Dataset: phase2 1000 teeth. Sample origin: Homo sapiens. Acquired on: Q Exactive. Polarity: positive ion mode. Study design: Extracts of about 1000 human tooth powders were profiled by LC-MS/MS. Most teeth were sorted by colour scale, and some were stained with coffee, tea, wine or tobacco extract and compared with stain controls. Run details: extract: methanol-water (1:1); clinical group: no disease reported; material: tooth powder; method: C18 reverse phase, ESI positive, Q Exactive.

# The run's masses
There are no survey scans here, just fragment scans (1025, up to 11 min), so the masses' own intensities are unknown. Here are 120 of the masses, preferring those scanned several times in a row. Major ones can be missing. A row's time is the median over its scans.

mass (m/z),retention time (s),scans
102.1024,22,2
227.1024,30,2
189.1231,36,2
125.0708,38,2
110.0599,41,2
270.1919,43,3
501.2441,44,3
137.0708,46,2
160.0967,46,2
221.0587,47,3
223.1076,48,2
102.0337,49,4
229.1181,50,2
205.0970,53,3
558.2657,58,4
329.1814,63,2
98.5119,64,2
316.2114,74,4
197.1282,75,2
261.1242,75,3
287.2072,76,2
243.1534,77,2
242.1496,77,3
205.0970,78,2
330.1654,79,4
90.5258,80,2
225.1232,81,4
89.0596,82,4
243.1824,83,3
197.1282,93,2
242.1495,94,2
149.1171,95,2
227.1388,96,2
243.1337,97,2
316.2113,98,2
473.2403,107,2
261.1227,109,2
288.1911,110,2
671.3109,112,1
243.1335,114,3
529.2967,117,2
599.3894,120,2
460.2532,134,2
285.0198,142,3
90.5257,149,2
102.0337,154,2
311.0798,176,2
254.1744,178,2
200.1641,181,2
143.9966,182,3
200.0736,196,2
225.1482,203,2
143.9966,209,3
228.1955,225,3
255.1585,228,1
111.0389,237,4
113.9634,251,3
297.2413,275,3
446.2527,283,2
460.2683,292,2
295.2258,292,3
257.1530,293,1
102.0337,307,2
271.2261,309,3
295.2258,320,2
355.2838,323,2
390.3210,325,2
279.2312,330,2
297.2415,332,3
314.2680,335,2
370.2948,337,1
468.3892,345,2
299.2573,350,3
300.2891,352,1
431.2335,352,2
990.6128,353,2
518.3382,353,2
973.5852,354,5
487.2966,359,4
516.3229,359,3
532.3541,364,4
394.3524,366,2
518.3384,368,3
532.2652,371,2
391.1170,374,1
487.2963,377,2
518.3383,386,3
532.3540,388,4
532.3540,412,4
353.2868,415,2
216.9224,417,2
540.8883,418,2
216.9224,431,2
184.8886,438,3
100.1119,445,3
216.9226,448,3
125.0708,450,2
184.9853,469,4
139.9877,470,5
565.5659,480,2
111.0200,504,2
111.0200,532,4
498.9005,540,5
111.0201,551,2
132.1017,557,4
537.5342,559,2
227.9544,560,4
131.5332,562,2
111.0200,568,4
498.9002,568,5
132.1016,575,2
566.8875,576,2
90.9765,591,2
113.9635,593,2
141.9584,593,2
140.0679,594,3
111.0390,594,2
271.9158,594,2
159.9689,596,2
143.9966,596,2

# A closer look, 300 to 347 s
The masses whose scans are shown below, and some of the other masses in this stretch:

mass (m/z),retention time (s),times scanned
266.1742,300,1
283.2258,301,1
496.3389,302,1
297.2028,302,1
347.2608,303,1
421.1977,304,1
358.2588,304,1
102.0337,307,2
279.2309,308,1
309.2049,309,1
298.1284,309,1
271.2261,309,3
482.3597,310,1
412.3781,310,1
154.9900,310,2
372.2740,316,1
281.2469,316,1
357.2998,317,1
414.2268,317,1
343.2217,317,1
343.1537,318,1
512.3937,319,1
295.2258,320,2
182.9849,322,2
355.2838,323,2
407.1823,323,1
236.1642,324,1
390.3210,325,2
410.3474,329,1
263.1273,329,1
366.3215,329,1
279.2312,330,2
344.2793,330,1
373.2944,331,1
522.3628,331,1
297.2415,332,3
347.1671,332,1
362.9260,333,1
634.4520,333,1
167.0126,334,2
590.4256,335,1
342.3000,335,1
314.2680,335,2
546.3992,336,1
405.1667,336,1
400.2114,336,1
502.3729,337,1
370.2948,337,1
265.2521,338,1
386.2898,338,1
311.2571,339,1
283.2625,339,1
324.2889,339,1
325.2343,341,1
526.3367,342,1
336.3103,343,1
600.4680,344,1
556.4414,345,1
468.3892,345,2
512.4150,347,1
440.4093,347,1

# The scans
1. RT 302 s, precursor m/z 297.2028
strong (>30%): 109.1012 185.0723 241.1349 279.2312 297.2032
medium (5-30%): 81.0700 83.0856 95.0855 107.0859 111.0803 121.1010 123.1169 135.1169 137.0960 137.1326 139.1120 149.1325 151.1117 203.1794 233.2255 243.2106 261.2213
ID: By mass alone: 95.0855 C7H11+, 83.0856 C6H11+, 81.0700 C6H9+.

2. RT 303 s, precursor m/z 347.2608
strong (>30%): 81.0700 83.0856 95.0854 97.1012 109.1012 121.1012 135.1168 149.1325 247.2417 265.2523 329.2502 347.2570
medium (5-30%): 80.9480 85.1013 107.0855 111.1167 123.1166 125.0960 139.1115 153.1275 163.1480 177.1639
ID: Losses from the precursor: H2O to 329.2502. Formula candidates: C19H39O3S+, score 0.67. If right, neutral C19H38O3S, [M+H]+. If C19H39O3S+: assigned product ions: 329.2502 C19H37O2S+, 265.2523 C18H33O+, 247.2417 C18H31+, 177.1639 C13H21+, 163.1480 C12H19+, 153.1275 C10H17O+, 149.1325 C11H17+, 139.1115 C9H15O+, 135.1168 C10H15+, 125.0960 C8H13O+, 123.1166 C9H15+, 121.1012 C9H13+, 111.1167 C8H15+, 109.1012 C8H13+, 107.0855 C8H11+, 97.1012 C7H13+, 95.0854 C7H11+, 85.1013 C6H13+, 83.0856 C6H11+, 81.0700 C6H9+.

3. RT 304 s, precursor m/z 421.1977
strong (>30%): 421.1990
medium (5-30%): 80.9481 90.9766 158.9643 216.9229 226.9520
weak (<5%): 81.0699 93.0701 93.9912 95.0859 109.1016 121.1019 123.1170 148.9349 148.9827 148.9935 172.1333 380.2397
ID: Composition C24H30NaO5+; not identified further. Another ion of the same compound would help confirm this.

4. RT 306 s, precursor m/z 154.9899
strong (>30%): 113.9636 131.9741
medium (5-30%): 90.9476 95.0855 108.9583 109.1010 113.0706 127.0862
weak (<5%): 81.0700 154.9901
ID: Reads as inorganic or metal-containing ion.

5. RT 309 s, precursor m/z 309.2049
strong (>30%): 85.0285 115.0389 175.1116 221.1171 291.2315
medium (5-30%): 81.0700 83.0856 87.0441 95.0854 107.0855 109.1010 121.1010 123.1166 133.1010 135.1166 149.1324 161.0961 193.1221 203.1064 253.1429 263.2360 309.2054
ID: Ion C18H29O4+, likely [M+H]+ of C18H28O4; structure open.
Peaks:
  m/z 81.0700 C6H9+
  m/z 83.0856 C6H11+
  m/z 85.0285 C4H5O2+
  m/z 87.0441 C4H7O2+
  m/z 95.0854 C7H11+
  m/z 107.0855 C8H11+
  m/z 109.1010 C8H13+
  m/z 115.0389 C5H7O3+
  m/z 121.1010 C9H13+
  m/z 123.1166 C9H15+
  m/z 133.1010 C10H13+
  m/z 135.1166 C10H15+
  m/z 149.1324 C11H17+
  m/z 161.0961 C11H13O+
  m/z 175.1116 C12H15O+
  m/z 193.1221 C12H17O2+
  m/z 221.1171 C13H17O3+
  m/z 253.1429 C14H21O4+
  m/z 309.2054 precursor

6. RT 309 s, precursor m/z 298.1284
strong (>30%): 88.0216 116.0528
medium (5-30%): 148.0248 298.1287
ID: Ion formula probably C15H24NOS2+.
Peaks:
  m/z 88.0216 C3H6NS+
  m/z 116.0528 C5H10NS+
  m/z 148.0248 C5H10NS2+
  m/z 298.1287 precursor

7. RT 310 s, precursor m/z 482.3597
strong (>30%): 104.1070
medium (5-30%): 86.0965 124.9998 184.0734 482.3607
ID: Likely the lipid LPC O-16:0 (C24H52NO6P, [M+H]+).
Peaks:
  m/z 86.0965 C5H12N+
  m/z 104.1070 C5H14NO+
  m/z 124.9998 C2H6O4P+
  m/z 184.0734 C5H15NO4P+
  m/z 482.3607 precursor

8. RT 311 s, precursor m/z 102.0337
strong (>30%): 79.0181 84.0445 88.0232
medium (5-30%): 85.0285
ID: Unassigned.

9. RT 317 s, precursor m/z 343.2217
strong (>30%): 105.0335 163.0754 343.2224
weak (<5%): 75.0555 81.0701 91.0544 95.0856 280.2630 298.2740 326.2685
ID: [M+Na]+ of C20H32O3; a weak lead is Grindelic acid, CC1=CCC2C(C)(C)CCCC2(C)C12CCC(C)(CC(=O)O)O2 or something close to it. A better scan would help confirm this.
Ranked candidates for C20H32O3 [M+Na]+:
  0.36 Grindelic acid, CC1=CCC2C(C)(C)CCCC2(C)C12CCC(C)(CC(=O)O)O2
  0.64 other
Peaks:
  m/z 105.0335 C7H5O+
  m/z 163.0754 C10H11O2+
  m/z 343.2224 precursor

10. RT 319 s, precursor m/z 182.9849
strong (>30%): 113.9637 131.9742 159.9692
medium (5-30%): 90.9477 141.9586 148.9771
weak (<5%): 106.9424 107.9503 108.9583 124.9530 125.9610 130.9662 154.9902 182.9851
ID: Reads as inorganic or metal-containing ion.

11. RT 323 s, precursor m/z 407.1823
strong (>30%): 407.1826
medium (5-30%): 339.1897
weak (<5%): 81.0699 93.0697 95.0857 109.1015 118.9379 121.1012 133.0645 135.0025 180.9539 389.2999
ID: By mass alone: 121.1012 C9H13+, 109.1015 C8H13+, 95.0857 C7H11+, 93.0697 C7H9+, 81.0699 C6H9+.

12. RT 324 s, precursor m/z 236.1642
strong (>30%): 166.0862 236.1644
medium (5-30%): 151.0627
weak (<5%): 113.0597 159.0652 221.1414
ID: [M+H]+ of C14H21NO2; best candidate, uncertain: Padimate A, CCCCCOC(=O)c1ccc(N(C)C)cc1.
Ranked candidates for C14H21NO2 [M+H]+:
  0.78 Padimate A, CCCCCOC(=O)c1ccc(N(C)C)cc1
  0.04 3-methylbutyl 3-(dimethylamino)benzoate, CC(C)CCOC(=O)c1cccc(N(C)C)c1
  0.18 other
Peaks:
  m/z 151.0627 C8H9NO2+•
  m/z 166.0862 C9H12NO2+
  m/z 236.1644 precursor

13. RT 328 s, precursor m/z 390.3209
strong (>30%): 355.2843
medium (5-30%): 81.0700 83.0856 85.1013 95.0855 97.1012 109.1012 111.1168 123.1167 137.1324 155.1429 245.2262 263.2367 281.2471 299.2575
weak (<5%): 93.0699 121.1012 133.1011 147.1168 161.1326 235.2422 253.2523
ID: Likely the lipid MG 18:1;O (C21H40O5, [M+NH4]+).
Peaks:
  m/z 81.0700 C6H9+
  m/z 83.0856 C6H11+
  m/z 85.1013 C6H13+
  m/z 95.0855 C7H11+
  m/z 97.1012 C7H13+
  m/z 109.1012 C8H13+
  m/z 111.1168 C8H15+
  m/z 123.1167 C9H15+
  m/z 133.1011 C10H13+
  m/z 137.1324 C10H17+
  m/z 155.1429 C10H19O+
  m/z 161.1326 C12H17+
  m/z 245.2262 C18H29+
  m/z 253.2523 C17H33O+
  m/z 263.2367 C18H31O+
  m/z 281.2471 C18H33O2+
  m/z 299.2575 C18H35O3+
  m/z 355.2843 C21H39O4+

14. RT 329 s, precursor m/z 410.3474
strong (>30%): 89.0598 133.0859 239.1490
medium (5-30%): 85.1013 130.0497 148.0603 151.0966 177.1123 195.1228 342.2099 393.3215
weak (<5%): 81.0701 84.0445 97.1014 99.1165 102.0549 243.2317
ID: [M+NH4]+ of C21H44O6; a weak lead is 2-[2-[2-[2-(2-undecoxyethoxy)ethoxy]ethoxy]ethoxy]ethanol, CCCCCCCCCCCOCCOCCOCCOCCOCCO or something close to it.
Peaks:
  m/z 85.1013 C6H13+
  m/z 151.0966 C6H15O4+
  m/z 195.1228 C8H19O5+
  m/z 239.1490 C10H23O6+
  m/z 393.3215 C21H45O6+

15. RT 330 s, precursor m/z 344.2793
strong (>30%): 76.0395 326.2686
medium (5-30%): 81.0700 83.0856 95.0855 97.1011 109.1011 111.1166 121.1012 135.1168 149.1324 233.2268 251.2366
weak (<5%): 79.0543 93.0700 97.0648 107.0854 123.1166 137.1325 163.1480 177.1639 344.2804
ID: Composition C19H38NO4+; not identified further.
Peaks:
  m/z 76.0395 C2H6NO2+
  m/z 81.0700 C6H9+
  m/z 83.0856 C6H11+
  m/z 93.0700 C7H9+
  m/z 95.0855 C7H11+
  m/z 97.1011 C7H13+
  m/z 107.0854 C8H11+
  m/z 109.1011 C8H13+
  m/z 111.1166 C8H15+
  m/z 121.1012 C9H13+
  m/z 123.1166 C9H15+
  m/z 135.1168 C10H15+
  m/z 149.1324 C11H17+
  m/z 233.2268 C17H29+
  m/z 251.2366 C17H31O+
  m/z 326.2686 C19H36NO3+
  m/z 344.2804 precursor

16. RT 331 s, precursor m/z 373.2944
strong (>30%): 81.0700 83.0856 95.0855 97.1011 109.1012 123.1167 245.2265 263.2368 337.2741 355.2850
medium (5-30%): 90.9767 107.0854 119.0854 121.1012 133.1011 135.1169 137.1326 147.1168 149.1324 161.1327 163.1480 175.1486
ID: Tentatively the lipid MG 18:1;O (C21H40O5, [M+H]+).
Peaks:
  m/z 81.0700 C6H9+
  m/z 83.0856 C6H11+
  m/z 95.0855 C7H11+
  m/z 97.1011 C7H13+
  m/z 107.0854 C8H11+
  m/z 109.1012 C8H13+
  m/z 119.0854 C9H11+
  m/z 121.1012 C9H13+
  m/z 123.1167 C9H15+
  m/z 133.1011 C10H13+
  m/z 135.1169 C10H15+
  m/z 137.1326 C10H17+
  m/z 147.1168 C11H15+
  m/z 149.1324 C11H17+
  m/z 161.1327 C12H17+
  m/z 163.1480 C12H19+
  m/z 175.1486 C13H19+
  m/z 245.2265 C18H29+
  m/z 263.2368 C18H31O+
  m/z 337.2741 C21H37O3+
  m/z 355.2850 C21H39O4+

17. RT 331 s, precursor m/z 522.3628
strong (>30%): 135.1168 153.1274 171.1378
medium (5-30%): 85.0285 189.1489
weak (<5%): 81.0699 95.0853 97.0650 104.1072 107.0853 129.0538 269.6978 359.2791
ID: [M+NH4]+ of C26H48O9; probably Rha-C10-C10, CCCCCCCC(CC(=O)O)OC(=O)CC(CCCCCCC)OC1OC(C)C(O)C(O)C1O or a near isomer.
Peaks:
  m/z 85.0285 C4H5O2+
  m/z 135.1168 C10H15+
  m/z 153.1274 C10H17O+
  m/z 171.1378 C10H19O2+
  m/z 189.1489 C10H21O3+

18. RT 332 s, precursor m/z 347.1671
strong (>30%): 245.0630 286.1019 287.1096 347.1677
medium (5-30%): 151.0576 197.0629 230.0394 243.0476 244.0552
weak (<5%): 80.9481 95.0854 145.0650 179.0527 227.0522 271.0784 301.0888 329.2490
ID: Formula candidates: C20H27O3S+, score 0.24.

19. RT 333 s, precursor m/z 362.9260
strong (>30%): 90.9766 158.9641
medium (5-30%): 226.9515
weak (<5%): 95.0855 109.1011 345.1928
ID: Reads as salt cluster ion.

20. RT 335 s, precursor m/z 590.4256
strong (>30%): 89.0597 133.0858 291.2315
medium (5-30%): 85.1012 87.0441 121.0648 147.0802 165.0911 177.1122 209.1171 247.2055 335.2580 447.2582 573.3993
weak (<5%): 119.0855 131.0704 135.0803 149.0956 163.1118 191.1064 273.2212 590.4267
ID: [M+NH4]+ of C31H56O9; a weak lead is CCCCCCCCCc1ccc(OCCOCCOCCOCCOCCOCCOCCOCCO)cc1 or something close to it. Class: Phenol ethers.
Ranked candidates for C31H56O9 [M+NH4]+:
  0.30 CCCCCCCCCc1ccc(OCCOCCOCCOCCOCCOCCOCCOCCO)cc1
  0.20 CCCCCCC(C)(C)c1ccc(OCCOCCOCCOCCOCCOCCOCCOCCO)cc1
  0.50 other
Peaks:
  m/z 85.1012 C6H13+
  m/z 87.0441 C4H7O2+
  m/z 121.0648 C8H9O+
  m/z 135.0803 C9H11O+
  m/z 147.0802 C10H11O+
  m/z 149.0956 C10H13O+
  m/z 165.0911 C10H13O2+
  m/z 209.1171 C12H17O3+
  m/z 247.2055 C17H27O+
  m/z 291.2315 C19H31O2+
  m/z 447.2582 C22H39O9+
  m/z 573.3993 C31H57O9+
  m/z 590.4267 precursor

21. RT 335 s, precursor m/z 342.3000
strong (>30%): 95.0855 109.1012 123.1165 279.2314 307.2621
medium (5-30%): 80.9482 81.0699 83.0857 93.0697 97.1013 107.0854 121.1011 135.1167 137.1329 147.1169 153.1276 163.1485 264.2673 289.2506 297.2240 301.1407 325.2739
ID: Ion C20H40NO3+, likely [M+NH4]+ of C20H36O3; structure open.
Peaks:
  m/z 81.0699 C6H9+
  m/z 83.0857 C6H11+
  m/z 93.0697 C7H9+
  m/z 95.0855 C7H11+
  m/z 97.1013 C7H13+
  m/z 107.0854 C8H11+
  m/z 109.1012 C8H13+
  m/z 121.1011 C9H13+
  m/z 123.1165 C9H15+
  m/z 135.1167 C10H15+
  m/z 137.1329 C10H17+
  m/z 147.1169 C11H15+
  m/z 153.1276 C10H17O+
  m/z 163.1485 C12H19+
  m/z 264.2673 C18H34N+
  m/z 279.2314 C18H31O2+
  m/z 307.2621 C20H35O2+
  m/z 325.2739 C20H37O3+

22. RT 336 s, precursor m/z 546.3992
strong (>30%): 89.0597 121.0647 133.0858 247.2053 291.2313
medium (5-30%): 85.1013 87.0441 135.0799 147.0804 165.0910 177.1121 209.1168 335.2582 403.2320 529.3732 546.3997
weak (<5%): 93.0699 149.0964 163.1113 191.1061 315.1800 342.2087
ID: [M+NH4]+ of C29H52O8; a weak lead is CCCCCCCCCc1ccc(OCCOCCOCCOCCOCCOCCOCCO)cc1 or something close to it.
Ranked candidates for C29H52O8 [M+NH4]+:
  0.22 CCCCCCCCCc1ccc(OCCOCCOCCOCCOCCOCCOCCO)cc1
  0.18 CCCCCCC(C)(C)c1ccc(OCCOCCOCCOCCOCCOCCOCCO)cc1
  0.60 other
Peaks:
  m/z 85.1013 C6H13+
  m/z 87.0441 C4H7O2+
  m/z 93.0699 C7H9+
  m/z 121.0647 C8H9O+
  m/z 135.0799 C9H11O+
  m/z 147.0804 C10H11O+
  m/z 149.0964 C10H13O+
  m/z 163.1113 C11H15O+
  m/z 165.0910 C10H13O2+
  m/z 191.1061 C12H15O2+
  m/z 209.1168 C12H17O3+
  m/z 247.2053 C17H27O+
  m/z 291.2313 C19H31O2+
  m/z 315.1800 C16H27O6+
  m/z 403.2320 C20H35O8+
  m/z 529.3732 C29H53O8+
  m/z 546.3997 precursor

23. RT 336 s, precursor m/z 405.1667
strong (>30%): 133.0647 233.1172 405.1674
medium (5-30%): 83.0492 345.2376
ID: Ion formula probably C23H26NaO5+. A better scan would help confirm this.
Ranked candidates for C23H26O5 [M+Na]+:
  0.11 COc1ccc(C2CC(=O)c3c(OC)cc(OC)c(CC=C(C)C)c3O2)cc1
  0.89 other
Peaks:
  m/z 83.0492 C5H7O+
  m/z 133.0647 C9H9O+
  m/z 233.1172 C14H17O3+
  m/z 405.1674 precursor

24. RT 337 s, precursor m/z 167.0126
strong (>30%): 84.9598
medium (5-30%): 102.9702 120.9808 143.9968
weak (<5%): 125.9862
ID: Reads as inorganic or metal-containing ion.

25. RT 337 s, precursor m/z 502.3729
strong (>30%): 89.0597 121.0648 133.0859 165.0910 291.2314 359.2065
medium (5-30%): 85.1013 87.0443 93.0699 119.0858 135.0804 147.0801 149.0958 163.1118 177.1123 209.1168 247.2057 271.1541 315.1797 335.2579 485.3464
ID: Ion C27H52NO7+, likely [M+NH4]+ of C27H48O7; structure open.
Ranked candidates for C27H48O7 [M+NH4]+:
  0.21 CCCCCCC(C)(C)c1ccc(OCCOCCOCCOCCOCCOCCO)cc1
  0.14 CCCCCCCCCc1ccc(OCCOCCOCCOCCOCCOCCO)cc1
  0.65 other
Peaks:
  m/z 85.1013 C6H13+
  m/z 87.0443 C4H7O2+
  m/z 93.0699 C7H9+
  m/z 119.0858 C9H11+
  m/z 121.0648 C8H9O+
  m/z 135.0804 C9H11O+
  m/z 147.0801 C10H11O+
  m/z 149.0958 C10H13O+
  m/z 163.1118 C11H15O+
  m/z 165.0910 C10H13O2+
  m/z 209.1168 C12H17O3+
  m/z 247.2057 C17H27O+
  m/z 271.1541 C14H23O5+
  m/z 315.1797 C16H27O6+
  m/z 359.2065 C18H31O7+
  m/z 485.3464 C27H49O7+

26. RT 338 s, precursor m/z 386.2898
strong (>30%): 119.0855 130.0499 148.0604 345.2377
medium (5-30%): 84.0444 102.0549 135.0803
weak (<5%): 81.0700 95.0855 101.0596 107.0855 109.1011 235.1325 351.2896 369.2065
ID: [M+H]+ of C21H39NO5; a weak lead is N-Palmitoyl glutamic acid, CCCCCCCCCCCCCCCC(=O)NC(CCC(=O)O)C(=O)O or something close to it.
Peaks:
  m/z 84.0444 C4H6NO+
  m/z 102.0549 C4H8NO2+
  m/z 107.0855 C8H11+
  m/z 119.0855 C9H11+
  m/z 130.0499 C5H8NO3+
  m/z 135.0803 C9H11O+
  m/z 148.0604 C5H10NO4+

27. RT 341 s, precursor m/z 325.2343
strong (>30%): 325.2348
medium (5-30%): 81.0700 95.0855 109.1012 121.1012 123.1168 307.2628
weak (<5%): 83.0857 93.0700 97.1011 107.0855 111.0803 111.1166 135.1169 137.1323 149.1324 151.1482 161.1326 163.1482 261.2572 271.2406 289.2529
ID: By mass alone: 123.1168 C9H15+, 121.1012 C9H13+, 111.1166 C8H15+, 109.1012 C8H13+, 107.0855 C8H11+, 97.1011 C7H13+, 95.0855 C7H11+, 93.0700 C7H9+, 83.0857 C6H11+, 81.0700 C6H9+.

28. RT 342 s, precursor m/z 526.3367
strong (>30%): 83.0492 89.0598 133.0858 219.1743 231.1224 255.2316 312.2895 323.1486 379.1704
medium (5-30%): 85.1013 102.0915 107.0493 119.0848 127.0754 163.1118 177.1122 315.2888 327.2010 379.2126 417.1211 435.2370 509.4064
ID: Ion formula probably C28H48NO8+. A better scan would help confirm this.
Peaks:
  m/z 83.0492 C5H7O+
  m/z 85.1013 C6H13+
  m/z 107.0493 C7H7O+
  m/z 119.0848 C9H11+
  m/z 127.0754 C7H11O2+
  m/z 163.1118 C11H15O+
  m/z 219.1743 C15H23O+
  m/z 231.1224 C11H19O5+
  m/z 255.2316 C16H31O2+
  m/z 312.2895 C19H38NO2+
  m/z 315.2888 C19H39O3+
  m/z 323.1486 C17H23O6+
  m/z 327.2010 C14H31O8+
  m/z 379.2126 C21H31O6+

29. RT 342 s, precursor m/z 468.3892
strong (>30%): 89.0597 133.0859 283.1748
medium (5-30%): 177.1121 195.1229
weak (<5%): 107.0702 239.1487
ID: Ion C24H54NO7+, likely [M+NH4]+ of C24H50O7; structure open. Class: Organooxygen compounds.
Ranked candidates for C24H50O7 [M+NH4]+:
  0.38 Hexaethylene glycol monododecyl ether, CCCCCCCCCCCCOCCOCCOCCOCCOCCOCCO
  0.05 CCCCCCCCCCC(C)OCCOCCOCCOCCOCCOCCO (in silico)
  0.57 other
Peaks:
  m/z 195.1229 C8H19O5+
  m/z 239.1487 C10H23O6+
  m/z 283.1748 C12H27O7+

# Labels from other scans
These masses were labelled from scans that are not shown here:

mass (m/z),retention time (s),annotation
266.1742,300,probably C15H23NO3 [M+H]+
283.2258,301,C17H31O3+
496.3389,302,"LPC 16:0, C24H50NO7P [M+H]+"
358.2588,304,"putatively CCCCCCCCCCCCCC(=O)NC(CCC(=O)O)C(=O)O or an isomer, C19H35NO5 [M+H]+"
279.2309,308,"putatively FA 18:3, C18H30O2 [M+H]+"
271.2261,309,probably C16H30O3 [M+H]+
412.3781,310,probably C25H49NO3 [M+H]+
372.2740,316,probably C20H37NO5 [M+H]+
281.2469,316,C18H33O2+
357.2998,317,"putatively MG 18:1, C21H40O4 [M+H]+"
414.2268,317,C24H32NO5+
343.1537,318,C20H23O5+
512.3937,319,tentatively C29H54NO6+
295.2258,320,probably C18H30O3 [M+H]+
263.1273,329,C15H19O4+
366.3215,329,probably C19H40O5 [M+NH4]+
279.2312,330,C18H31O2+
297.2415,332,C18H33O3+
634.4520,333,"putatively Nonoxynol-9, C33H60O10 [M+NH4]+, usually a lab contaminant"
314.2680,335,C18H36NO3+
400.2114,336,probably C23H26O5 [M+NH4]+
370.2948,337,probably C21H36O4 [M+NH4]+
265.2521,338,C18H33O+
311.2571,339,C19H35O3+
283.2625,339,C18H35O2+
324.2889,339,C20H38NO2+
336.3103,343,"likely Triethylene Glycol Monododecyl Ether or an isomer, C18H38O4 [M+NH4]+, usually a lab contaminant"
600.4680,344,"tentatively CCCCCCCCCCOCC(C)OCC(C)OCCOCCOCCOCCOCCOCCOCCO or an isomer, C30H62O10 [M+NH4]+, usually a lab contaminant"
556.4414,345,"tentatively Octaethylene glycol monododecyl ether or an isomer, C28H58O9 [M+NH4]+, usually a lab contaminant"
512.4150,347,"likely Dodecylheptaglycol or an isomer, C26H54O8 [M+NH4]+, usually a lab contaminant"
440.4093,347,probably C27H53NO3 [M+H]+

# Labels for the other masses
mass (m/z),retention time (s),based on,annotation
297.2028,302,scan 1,not assigned
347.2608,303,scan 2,not assigned
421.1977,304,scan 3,probably C24H30NaO5+
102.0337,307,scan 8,not assigned
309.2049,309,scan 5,probably C18H28O4 [M+H]+
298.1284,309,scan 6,tentatively C15H24NOS2+
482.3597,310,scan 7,"likely LPC O-16:0, C24H52NO6P [M+H]+"
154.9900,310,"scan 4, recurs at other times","probably an inorganic or metal-containing ion (perhaps background, or a peak's tail)"
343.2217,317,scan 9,"tentatively Grindelic acid or an isomer, C20H32O3 [M+Na]+"
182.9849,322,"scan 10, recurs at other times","probably an inorganic or metal-containing ion (perhaps background, or a peak's tail)"
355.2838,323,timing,probably [M+H-H2O]+ of the molecule that gives 390.3210 (likely MG 18:1;O)
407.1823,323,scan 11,not assigned
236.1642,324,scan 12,"tentatively Padimate A, C14H21NO2 [M+H]+"
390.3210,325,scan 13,"likely MG 18:1;O, C21H40O5 [M+NH4]+"
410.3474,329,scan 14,"tentatively 2-[2-[2-[2-(2-undecoxyethoxy)ethoxy]ethoxy]ethoxy]ethanol or an isomer, C21H44O6 [M+NH4]+, usually a lab contaminant"
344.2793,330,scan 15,C19H38NO4+
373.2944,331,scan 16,"tentatively MG 18:1;O, C21H40O5 [M+H]+"
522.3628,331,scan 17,"likely Rha-C10-C10 or an isomer, C26H48O9 [M+NH4]+"
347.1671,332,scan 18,not assigned
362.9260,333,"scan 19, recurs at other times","probably a salt cluster ion (perhaps background, or a peak's tail)"
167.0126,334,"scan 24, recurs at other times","probably an inorganic or metal-containing ion (perhaps background, or a peak's tail)"
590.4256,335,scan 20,"tentatively CCCCCCCCCc1ccc(OCCOCCOCCOCCOCCOCCOCCOCCO)cc1 or an isomer, C31H56O9 [M+NH4]+, usually a lab contaminant"
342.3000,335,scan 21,probably C20H36O3 [M+NH4]+
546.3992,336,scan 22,"tentatively CCCCCCCCCc1ccc(OCCOCCOCCOCCOCCOCCOCCO)cc1 or an isomer, C29H52O8 [M+NH4]+, usually a lab contaminant"
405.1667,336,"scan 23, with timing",probably [M+Na]+ of the molecule that gives 400.2114 (C23H26O5)
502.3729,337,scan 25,probably C27H48O7 [M+NH4]+
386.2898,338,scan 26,"tentatively N-Palmitoyl glutamic acid or an isomer, C21H39NO5 [M+H]+"
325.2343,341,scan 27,not assigned
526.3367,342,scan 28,tentatively C28H48NO8+
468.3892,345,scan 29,probably C24H50O7 [M+NH4]+

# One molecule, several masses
- At 325 s, 2 masses probably come from one molecule, likely MG 18:1;O (C21H40O5): 390.3210 [M+NH4]+ and 355.2838 [M+H-H2O]+.
- At 336 s, 2 masses probably come from one molecule, C23H26O5: 400.2114 [M+NH4]+ and 405.1667 [M+Na]+.